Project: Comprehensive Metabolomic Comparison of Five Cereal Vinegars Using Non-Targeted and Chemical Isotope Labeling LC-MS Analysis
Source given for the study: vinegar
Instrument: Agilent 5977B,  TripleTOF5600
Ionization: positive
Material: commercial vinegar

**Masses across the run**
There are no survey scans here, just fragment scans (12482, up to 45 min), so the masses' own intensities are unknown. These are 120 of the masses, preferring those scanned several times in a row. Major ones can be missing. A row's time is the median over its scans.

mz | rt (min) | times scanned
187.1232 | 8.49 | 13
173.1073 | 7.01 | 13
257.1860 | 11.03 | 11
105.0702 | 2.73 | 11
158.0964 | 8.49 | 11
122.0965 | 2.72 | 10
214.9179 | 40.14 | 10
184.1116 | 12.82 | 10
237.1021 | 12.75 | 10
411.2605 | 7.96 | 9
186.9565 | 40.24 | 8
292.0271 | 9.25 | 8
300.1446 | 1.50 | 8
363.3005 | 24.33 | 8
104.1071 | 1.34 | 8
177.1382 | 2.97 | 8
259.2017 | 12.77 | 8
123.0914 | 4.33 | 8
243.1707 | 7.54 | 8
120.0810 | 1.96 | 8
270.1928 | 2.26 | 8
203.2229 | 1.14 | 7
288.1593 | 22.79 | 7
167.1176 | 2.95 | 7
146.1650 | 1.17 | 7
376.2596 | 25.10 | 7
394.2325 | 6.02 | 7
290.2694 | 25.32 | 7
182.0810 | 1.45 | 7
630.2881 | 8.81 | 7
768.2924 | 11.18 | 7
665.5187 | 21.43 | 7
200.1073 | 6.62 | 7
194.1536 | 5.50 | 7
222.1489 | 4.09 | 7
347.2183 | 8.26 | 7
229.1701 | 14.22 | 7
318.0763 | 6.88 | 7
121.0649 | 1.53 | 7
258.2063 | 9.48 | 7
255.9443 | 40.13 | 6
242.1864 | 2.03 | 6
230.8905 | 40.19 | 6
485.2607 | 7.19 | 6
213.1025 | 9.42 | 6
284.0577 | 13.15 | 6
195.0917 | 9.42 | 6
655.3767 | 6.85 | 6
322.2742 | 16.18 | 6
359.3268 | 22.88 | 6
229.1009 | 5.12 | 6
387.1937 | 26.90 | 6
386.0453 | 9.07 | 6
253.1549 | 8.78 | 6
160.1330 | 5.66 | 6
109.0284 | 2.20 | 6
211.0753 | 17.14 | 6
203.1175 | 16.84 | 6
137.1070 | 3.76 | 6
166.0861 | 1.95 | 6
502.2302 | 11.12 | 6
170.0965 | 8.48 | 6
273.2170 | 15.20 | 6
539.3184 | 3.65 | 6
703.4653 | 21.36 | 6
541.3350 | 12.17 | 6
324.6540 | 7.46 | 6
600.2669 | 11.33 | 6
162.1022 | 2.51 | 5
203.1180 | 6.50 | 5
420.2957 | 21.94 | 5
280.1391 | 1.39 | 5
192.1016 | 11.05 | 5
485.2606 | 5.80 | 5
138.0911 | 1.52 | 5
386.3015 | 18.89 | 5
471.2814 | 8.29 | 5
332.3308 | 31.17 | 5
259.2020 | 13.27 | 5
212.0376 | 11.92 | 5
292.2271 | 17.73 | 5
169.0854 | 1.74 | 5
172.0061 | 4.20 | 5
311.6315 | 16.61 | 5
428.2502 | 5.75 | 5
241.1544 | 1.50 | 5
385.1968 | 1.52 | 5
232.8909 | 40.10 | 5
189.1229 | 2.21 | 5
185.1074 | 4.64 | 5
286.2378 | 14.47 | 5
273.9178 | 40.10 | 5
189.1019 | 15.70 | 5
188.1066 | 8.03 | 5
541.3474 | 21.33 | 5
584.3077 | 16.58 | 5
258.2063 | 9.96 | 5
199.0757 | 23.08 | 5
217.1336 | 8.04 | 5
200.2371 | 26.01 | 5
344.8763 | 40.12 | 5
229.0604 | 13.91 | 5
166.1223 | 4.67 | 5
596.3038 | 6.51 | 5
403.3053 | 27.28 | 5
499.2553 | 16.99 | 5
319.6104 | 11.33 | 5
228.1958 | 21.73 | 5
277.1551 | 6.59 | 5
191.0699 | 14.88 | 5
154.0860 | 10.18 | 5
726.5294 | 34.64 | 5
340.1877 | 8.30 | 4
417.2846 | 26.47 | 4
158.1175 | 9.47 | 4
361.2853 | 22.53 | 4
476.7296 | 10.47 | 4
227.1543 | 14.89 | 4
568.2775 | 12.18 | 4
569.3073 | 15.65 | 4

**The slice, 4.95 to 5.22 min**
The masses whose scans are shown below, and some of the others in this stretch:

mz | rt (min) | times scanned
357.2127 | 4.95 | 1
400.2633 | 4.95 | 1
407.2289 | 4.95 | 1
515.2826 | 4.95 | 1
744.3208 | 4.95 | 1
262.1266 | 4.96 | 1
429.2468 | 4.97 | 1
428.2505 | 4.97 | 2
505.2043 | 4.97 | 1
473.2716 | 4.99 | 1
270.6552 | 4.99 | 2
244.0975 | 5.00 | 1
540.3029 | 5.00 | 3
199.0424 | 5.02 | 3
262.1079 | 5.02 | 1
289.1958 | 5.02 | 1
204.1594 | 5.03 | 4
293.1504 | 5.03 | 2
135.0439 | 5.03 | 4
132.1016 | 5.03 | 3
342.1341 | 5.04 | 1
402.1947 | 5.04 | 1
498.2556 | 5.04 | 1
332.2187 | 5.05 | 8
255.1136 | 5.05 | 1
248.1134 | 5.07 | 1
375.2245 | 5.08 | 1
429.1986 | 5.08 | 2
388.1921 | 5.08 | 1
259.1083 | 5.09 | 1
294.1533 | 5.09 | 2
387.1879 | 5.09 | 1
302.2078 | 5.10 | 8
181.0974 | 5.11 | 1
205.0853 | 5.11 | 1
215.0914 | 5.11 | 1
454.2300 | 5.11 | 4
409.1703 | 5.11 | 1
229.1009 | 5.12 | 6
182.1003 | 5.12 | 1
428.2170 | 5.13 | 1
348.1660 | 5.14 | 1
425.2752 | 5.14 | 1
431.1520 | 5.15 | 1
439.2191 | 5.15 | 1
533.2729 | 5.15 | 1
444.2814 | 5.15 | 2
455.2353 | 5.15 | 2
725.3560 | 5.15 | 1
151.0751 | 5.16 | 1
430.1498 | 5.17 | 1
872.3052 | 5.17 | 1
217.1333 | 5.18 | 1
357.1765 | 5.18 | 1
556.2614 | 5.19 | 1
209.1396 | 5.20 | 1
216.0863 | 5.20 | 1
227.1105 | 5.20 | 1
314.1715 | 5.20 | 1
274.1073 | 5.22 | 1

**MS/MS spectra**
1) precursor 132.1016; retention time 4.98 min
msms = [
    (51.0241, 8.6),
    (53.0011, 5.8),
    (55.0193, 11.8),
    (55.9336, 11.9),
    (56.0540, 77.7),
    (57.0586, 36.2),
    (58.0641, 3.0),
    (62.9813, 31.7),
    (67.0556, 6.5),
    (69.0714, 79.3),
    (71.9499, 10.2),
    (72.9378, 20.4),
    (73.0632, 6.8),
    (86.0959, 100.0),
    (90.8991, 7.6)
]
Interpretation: Losses from the precursor: CH2O2 to 86.0959. Ion formula C6H14NO2+; adduct and structure open. This scan alone may not settle the call. Some main peaks are unassigned, so the spectrum may be mixed.

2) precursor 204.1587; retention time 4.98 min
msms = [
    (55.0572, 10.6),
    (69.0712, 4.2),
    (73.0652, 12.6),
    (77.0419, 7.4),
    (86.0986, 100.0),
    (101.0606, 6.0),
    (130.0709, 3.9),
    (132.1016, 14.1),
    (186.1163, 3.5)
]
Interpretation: Ion formula probably C10H22NO3+. This scan alone may not settle the call. Some main peaks are unassigned, so the spectrum may be mixed.

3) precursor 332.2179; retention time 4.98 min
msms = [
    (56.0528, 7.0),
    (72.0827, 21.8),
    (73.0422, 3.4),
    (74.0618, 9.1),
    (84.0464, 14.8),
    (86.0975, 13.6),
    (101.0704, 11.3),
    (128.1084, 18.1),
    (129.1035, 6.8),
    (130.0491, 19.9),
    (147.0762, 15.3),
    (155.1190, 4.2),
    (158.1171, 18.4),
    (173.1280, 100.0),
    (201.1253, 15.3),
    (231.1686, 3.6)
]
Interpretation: Assigned product ions: 173.1280 C8H17N2O2+, 158.1171 C8H16NO2+, 130.0491 C5H8NO3+. Ion C15H30N3O5+, likely [M+H]+ of C15H29N3O5; structure open. Confidence 0.95.
Chance of each structure for C15H29N3O5 [M+H]+: 21% Thr-Val-Leu, CC(C)CC(NC(=O)C(NC(=O)C(N)C(C)O)C(C)C)C(=O)O | 9% Thr-Val-Ile, CCC(C)C(NC(=O)C(NC(=O)C(N)C(C)O)C(C)C)C(=O)O | 70% not listed

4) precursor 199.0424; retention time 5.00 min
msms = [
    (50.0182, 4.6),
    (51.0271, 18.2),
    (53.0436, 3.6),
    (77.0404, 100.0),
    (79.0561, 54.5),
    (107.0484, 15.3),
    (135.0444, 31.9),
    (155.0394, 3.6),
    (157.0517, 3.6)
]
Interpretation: Ion formula probably C9H11O3S+. This spectrum alone may not be enough to confirm it. Some main peaks are unassigned, so the spectrum may be mixed.

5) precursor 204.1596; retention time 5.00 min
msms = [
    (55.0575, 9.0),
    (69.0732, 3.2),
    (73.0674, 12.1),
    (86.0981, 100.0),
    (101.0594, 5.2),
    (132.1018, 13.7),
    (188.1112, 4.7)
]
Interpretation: Ion formula probably C10H22NO3+. This scan alone may not settle the call. Some main peaks are unassigned, so the spectrum may be mixed.

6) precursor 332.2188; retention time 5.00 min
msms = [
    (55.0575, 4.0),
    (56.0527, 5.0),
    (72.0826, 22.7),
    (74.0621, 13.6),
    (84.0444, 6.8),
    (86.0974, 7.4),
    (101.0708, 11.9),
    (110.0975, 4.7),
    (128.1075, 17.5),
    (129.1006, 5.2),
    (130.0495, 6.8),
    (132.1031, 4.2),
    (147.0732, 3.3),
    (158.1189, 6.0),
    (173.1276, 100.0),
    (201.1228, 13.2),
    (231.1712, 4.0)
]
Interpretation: Ion formula C15H30N3O5+; adduct and structure open.

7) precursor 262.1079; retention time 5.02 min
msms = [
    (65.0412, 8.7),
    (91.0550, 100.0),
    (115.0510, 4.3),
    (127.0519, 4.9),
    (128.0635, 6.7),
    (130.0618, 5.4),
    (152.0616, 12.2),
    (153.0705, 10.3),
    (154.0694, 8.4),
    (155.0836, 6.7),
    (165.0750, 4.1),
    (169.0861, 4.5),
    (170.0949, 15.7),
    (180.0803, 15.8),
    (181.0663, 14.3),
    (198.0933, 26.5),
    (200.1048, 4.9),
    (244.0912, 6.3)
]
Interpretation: Fragment formulas: 198.0933 C13H12NO+, 181.0663 C13H9O+, 180.0803 C13H10N+, 169.0861 C9H13O3+, 153.0705 C12H9+, 91.0550 C7H7+. Ion C14H16NO4+, likely [M+H]+ of C14H15NO4; structure open. Confidence 0.93.

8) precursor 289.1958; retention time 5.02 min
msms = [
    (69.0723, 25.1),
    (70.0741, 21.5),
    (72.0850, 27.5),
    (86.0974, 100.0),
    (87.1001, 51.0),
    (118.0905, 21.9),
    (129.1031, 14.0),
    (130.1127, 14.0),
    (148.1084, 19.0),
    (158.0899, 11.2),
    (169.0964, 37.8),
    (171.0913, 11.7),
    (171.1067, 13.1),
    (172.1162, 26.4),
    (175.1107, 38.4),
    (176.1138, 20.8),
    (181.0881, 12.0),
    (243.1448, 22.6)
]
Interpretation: By mass alone: 129.1031 C6H13N2O+, 86.0974 C5H12N+. Possible markers: 86.0974 (leucine or isoleucine immonium).

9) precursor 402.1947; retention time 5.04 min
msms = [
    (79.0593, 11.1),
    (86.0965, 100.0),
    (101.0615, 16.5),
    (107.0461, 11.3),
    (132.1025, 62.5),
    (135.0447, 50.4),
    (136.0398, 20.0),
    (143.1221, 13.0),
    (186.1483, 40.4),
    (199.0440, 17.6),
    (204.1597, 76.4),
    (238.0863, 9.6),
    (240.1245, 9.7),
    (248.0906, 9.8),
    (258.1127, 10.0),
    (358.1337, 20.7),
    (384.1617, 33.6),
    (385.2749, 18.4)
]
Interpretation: By mass alone: 86.0965 C5H12N+. Possible markers: 86.0965 (leucine or isoleucine immonium).

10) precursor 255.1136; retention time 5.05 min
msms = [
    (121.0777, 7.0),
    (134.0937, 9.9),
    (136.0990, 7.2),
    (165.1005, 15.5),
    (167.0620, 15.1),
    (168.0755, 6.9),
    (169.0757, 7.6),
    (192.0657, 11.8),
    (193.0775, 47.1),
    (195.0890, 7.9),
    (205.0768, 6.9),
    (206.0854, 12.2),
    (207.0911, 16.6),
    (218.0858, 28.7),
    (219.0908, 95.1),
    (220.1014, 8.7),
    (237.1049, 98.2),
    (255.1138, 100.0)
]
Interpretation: Losses from the precursor: H2O to 237.1049. Ion C15H15N2O2+, likely [M+H]+ of C15H14N2O2; structure open. Confidence 0.94.
Chance of each structure for C15H14N2O2 [M+H]+: 29% 3-benzo[g]quinoxalin-3-ylpropane-1,2-diol, OCC(O)Cc1cnc2cc3ccccc3cc2n1 | 71% not listed

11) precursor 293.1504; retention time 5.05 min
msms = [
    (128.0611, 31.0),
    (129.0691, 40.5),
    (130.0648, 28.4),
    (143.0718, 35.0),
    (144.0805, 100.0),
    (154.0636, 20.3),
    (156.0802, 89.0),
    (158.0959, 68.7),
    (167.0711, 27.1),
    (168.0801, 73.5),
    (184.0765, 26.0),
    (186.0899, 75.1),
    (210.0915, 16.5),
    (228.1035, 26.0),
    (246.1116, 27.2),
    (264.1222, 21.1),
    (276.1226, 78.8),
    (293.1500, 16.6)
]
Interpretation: Ion C15H21N2O4+, likely [M+H]+ of C15H20N2O4; structure open. Confidence 0.99.

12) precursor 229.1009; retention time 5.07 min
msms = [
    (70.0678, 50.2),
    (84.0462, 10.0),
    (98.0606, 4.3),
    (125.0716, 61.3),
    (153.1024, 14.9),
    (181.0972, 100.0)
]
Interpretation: Losses from the precursor: CH4S to 181.0972. Fragment formulas: 181.0972 C9H13N2O2+, 153.1024 C8H13N2O+, 125.0716 C6H9N2O+, 98.0606 C5H8NO+. Tentatively cyclo(methionylpropyl), CSCCC1NC(=O)C2CCCN2C1=O or a related isomer (C10H16N2O2S, [M+H]+). Confidence 0.59.

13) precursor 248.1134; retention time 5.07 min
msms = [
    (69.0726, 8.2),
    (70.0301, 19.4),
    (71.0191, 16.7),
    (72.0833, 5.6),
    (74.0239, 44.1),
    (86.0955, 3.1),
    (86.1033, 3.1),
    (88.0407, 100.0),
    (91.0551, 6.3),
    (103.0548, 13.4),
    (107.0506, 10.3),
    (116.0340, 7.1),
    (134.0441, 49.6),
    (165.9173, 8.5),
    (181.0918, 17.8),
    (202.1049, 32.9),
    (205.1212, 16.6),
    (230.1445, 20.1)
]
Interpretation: By mass alone: 116.0340 C4H6NO3+, 107.0506 C7H7O+, 88.0407 C3H6NO2+, 74.0239 C2H4NO2+, 70.0301 C3H4NO+.

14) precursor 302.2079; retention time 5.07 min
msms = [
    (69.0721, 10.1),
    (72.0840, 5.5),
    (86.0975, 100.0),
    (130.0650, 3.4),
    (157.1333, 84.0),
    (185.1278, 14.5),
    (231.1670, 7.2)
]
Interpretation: Tentatively Ala-Ile-Val, CCC(C)C(NC(=O)C(C)N)C(=O)NC(C(=O)O)C(C)C or a related isomer (C14H27N3O4, [M+H]+). Confidence 0.59.

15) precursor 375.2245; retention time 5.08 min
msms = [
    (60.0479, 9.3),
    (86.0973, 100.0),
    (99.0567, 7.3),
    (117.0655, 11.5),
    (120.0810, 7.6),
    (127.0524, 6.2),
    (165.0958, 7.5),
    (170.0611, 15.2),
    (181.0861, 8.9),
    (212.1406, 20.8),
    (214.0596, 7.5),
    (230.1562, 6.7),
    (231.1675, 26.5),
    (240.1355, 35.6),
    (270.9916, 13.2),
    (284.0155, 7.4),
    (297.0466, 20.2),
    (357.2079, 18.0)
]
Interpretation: Assigned ions: 240.1355 C11H18N3O3+, 86.0973 C5H12N+. Ion formula probably C16H31N4O6+. Confidence 0.51.

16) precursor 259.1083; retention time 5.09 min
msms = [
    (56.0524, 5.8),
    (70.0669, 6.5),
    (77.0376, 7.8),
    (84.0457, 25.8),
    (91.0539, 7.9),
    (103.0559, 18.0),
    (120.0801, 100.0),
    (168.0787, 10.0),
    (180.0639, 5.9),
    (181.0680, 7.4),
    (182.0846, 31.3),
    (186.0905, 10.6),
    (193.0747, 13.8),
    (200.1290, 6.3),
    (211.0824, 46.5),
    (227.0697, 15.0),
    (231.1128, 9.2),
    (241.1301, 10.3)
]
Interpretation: Ion formula probably C14H15N2O3+. This scan alone may not settle the call. Confidence 0.71.

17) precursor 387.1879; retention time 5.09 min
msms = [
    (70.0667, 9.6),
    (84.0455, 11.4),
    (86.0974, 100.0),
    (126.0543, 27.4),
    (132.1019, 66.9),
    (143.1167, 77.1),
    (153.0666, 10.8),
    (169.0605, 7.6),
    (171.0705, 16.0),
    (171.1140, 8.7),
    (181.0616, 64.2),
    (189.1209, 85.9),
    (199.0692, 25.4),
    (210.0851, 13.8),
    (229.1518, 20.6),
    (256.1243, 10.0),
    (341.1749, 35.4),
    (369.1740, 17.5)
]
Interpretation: Ion C16H27N4O7+, likely [M+H]+ of C16H26N4O7; structure open. This scan alone may not settle the call. Confidence 0.78.

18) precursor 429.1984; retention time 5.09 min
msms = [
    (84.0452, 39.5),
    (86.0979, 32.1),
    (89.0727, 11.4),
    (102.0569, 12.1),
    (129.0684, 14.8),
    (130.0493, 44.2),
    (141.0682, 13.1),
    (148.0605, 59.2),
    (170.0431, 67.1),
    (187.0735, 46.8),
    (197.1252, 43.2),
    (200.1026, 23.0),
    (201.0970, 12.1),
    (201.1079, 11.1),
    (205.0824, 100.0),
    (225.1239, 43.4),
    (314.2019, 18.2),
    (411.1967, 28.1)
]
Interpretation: Ion C18H29N4O8+, likely [M+H]+ of C18H28N4O8; structure open. Confidence 0.91. Class: Polypeptides.

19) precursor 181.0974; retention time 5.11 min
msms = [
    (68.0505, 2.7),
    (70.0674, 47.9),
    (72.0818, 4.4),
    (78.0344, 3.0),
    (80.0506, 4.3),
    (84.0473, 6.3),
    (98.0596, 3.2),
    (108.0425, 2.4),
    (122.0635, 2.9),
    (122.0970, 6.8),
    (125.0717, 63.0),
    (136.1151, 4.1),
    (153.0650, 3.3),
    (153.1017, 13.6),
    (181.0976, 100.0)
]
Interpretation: Ion formula C9H13N2O2+; adduct and structure open. This scan alone may not settle the call. Confidence 0.95.

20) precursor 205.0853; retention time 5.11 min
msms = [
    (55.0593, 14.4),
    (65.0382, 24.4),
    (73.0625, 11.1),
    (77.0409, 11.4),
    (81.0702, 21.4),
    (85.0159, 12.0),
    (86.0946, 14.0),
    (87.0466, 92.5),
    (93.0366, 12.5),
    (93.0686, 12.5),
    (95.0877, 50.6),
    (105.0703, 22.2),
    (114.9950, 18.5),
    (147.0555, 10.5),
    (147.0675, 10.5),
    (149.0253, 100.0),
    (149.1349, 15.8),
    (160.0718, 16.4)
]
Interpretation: By mass alone: 105.0703 C8H9+, 81.0702 C6H9+, 65.0382 C5H5+.

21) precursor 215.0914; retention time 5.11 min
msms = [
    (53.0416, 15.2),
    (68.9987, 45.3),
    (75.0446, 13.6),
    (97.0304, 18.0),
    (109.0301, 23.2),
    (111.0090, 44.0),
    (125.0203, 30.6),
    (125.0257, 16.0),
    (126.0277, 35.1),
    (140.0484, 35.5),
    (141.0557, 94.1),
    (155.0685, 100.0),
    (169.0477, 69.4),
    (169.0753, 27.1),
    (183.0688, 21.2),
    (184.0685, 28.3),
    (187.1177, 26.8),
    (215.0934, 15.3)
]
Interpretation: Fragments: 141.0557 C7H9O3+, 111.0090 C5H3O3+. Ion C10H15O5+, likely [M+H]+ of C10H14O5; structure open. Some main peaks are unassigned, so the spectrum may be mixed.

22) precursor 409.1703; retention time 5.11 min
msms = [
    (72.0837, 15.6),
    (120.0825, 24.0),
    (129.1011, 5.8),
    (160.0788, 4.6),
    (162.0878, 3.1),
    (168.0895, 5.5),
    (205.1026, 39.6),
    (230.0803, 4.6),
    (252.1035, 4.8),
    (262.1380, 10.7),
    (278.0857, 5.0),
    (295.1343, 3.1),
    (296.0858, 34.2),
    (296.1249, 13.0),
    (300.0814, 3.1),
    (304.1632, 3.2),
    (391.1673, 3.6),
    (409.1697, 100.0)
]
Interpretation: Comes out with scan 17, and the two masses fit one molecule, C16H26N4O7, as [M+H]+ there and [M+Na]+ here. The ion is then C16H26N4NaO7+.

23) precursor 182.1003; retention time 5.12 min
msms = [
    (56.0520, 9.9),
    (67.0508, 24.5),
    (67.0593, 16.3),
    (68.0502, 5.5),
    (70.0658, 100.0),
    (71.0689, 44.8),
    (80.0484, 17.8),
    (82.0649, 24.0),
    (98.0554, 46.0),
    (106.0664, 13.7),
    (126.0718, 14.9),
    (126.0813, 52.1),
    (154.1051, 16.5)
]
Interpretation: Losses from the precursor: CO to 154.1051. Ion formula probably C9H13N2O2+. What was isolated is the M+1 isotope of that ion.

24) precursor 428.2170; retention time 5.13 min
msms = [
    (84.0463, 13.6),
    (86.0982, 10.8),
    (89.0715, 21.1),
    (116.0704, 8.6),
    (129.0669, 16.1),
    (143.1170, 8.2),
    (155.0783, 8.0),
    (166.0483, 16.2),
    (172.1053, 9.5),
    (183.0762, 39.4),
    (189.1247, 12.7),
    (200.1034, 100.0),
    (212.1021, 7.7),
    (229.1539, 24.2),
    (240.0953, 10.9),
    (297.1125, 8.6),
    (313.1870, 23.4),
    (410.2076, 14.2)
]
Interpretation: Losses from the precursor: H2O to 410.2076. By mass alone: 116.0704 C5H10NO2+, 89.0715 C3H9N2O+.

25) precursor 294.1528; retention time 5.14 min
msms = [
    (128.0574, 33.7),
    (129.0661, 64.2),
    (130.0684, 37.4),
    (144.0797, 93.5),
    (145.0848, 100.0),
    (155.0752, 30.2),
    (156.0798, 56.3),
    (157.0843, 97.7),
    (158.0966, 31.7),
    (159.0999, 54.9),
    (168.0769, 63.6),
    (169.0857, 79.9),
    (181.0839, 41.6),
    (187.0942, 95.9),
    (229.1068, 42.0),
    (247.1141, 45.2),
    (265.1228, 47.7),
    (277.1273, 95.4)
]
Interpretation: Losses from the precursor: NH3 to 277.1273. By mass alone: 158.0966 C11H12N+, 129.0661 C5H9N2O2+. Tentative formulas, best first: C11H21N5NaO3+, score 0.22.

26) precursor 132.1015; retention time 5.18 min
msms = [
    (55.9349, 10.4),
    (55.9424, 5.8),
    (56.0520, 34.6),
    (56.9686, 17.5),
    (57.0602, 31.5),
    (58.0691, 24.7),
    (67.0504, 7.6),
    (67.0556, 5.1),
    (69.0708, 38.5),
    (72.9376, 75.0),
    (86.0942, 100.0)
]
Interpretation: Assigned ions: 69.0708 C5H9+, 67.0556 C5H7+. Ion formula C6H14NO2+; adduct and structure open. May be an in-source fragment. Some main peaks are unassigned, so the spectrum may be mixed.

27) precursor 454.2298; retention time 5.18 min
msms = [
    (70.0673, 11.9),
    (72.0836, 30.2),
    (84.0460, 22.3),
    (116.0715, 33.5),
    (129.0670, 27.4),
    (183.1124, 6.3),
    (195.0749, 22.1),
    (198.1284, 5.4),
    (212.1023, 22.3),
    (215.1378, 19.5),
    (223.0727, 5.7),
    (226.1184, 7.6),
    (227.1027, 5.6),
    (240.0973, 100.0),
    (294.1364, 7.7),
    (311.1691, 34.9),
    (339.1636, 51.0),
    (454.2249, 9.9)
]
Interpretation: Ion C20H32N5O7+, likely [M+H]+ of C20H31N5O7; structure open. Confidence 0.98. Class: Polypeptides.
Chance of each structure for C20H31N5O7 [M+H]+: 17% CC(C)C(NC(=O)C(CCC(N)=O)NC(=O)C1CCC(=O)N1)C(=O)N1CCCC1C(=O)O (in silico) | 83% not listed

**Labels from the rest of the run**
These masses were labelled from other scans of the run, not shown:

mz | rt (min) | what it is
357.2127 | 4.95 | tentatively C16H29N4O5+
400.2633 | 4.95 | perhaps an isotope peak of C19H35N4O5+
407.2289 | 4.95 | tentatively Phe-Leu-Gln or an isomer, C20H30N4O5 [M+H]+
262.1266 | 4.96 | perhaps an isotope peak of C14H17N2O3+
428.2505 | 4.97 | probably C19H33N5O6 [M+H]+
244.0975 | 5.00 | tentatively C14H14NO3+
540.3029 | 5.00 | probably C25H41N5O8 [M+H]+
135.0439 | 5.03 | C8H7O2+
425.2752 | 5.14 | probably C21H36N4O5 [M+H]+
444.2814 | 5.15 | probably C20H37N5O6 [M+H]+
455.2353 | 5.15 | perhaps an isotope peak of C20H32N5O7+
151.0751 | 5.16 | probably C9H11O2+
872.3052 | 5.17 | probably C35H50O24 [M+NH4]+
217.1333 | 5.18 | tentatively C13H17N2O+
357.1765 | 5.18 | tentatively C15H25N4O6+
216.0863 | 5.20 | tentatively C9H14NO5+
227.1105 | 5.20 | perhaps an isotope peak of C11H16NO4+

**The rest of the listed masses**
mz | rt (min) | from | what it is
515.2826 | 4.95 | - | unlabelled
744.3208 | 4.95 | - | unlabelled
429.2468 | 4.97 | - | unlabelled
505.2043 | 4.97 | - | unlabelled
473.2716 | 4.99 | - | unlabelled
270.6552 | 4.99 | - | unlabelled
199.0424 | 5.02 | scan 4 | tentatively C9H11O3S+ (the spectrum may be mixed)
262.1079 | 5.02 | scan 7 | probably C14H15NO4 [M+H]+
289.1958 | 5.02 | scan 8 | unlabelled
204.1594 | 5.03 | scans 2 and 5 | tentatively C10H22NO3+ (the spectrum may be mixed)
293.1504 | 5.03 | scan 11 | probably C15H20N2O4 [M+H]+
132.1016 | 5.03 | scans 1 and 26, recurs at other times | probably C6H14NO2+ (the spectrum may be mixed) (perhaps background, or a peak's tail)
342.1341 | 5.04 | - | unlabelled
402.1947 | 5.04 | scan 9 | unlabelled
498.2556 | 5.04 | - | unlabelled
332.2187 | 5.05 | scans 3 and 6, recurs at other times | probably C15H29N3O5 [M+H]+ (perhaps background, or a peak's tail)
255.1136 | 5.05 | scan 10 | probably C15H14N2O2 [M+H]+
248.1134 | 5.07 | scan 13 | unlabelled
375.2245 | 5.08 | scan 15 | tentatively C16H31N4O6+
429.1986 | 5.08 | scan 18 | probably C18H28N4O8 [M+H]+
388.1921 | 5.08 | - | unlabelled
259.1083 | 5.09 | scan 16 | tentatively C14H15N2O3+
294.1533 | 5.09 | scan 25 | unlabelled
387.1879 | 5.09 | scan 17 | probably C16H26N4O7 [M+H]+
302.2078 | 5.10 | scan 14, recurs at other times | tentatively Ala-Ile-Val or an isomer, C14H27N3O4 [M+H]+ (perhaps background, or a peak's tail)
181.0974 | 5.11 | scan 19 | probably C9H13N2O2+
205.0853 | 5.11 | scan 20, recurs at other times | unlabelled (perhaps background, or a peak's tail)
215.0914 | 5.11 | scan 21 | probably C10H14O5 [M+H]+ (the spectrum may be mixed)
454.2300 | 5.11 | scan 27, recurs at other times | probably C20H31N5O7 [M+H]+ (perhaps background, or a peak's tail)
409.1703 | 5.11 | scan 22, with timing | probably [M+Na]+ of the molecule that gives 387.1879 (C16H26N4O7)
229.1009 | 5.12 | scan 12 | tentatively cyclo(methionylpropyl) or an isomer, C10H16N2O2S [M+H]+
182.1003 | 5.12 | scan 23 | perhaps an isotope peak of C9H13N2O2+
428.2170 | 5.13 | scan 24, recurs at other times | unlabelled (perhaps background, or a peak's tail)
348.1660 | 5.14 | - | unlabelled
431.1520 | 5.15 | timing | probably [M+2Na-H]+ of the molecule that gives 387.1879 (C16H26N4O7)
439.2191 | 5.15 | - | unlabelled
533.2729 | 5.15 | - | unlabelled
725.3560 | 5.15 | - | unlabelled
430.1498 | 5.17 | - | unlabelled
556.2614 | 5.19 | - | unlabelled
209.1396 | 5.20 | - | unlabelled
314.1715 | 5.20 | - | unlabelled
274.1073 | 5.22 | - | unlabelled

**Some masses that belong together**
- At 5.09 min, 3 masses probably come from one molecule, C16H26N4O7: 387.1879 [M+H]+, 409.1703 [M+Na]+ and 431.1520 [M+2Na-H]+.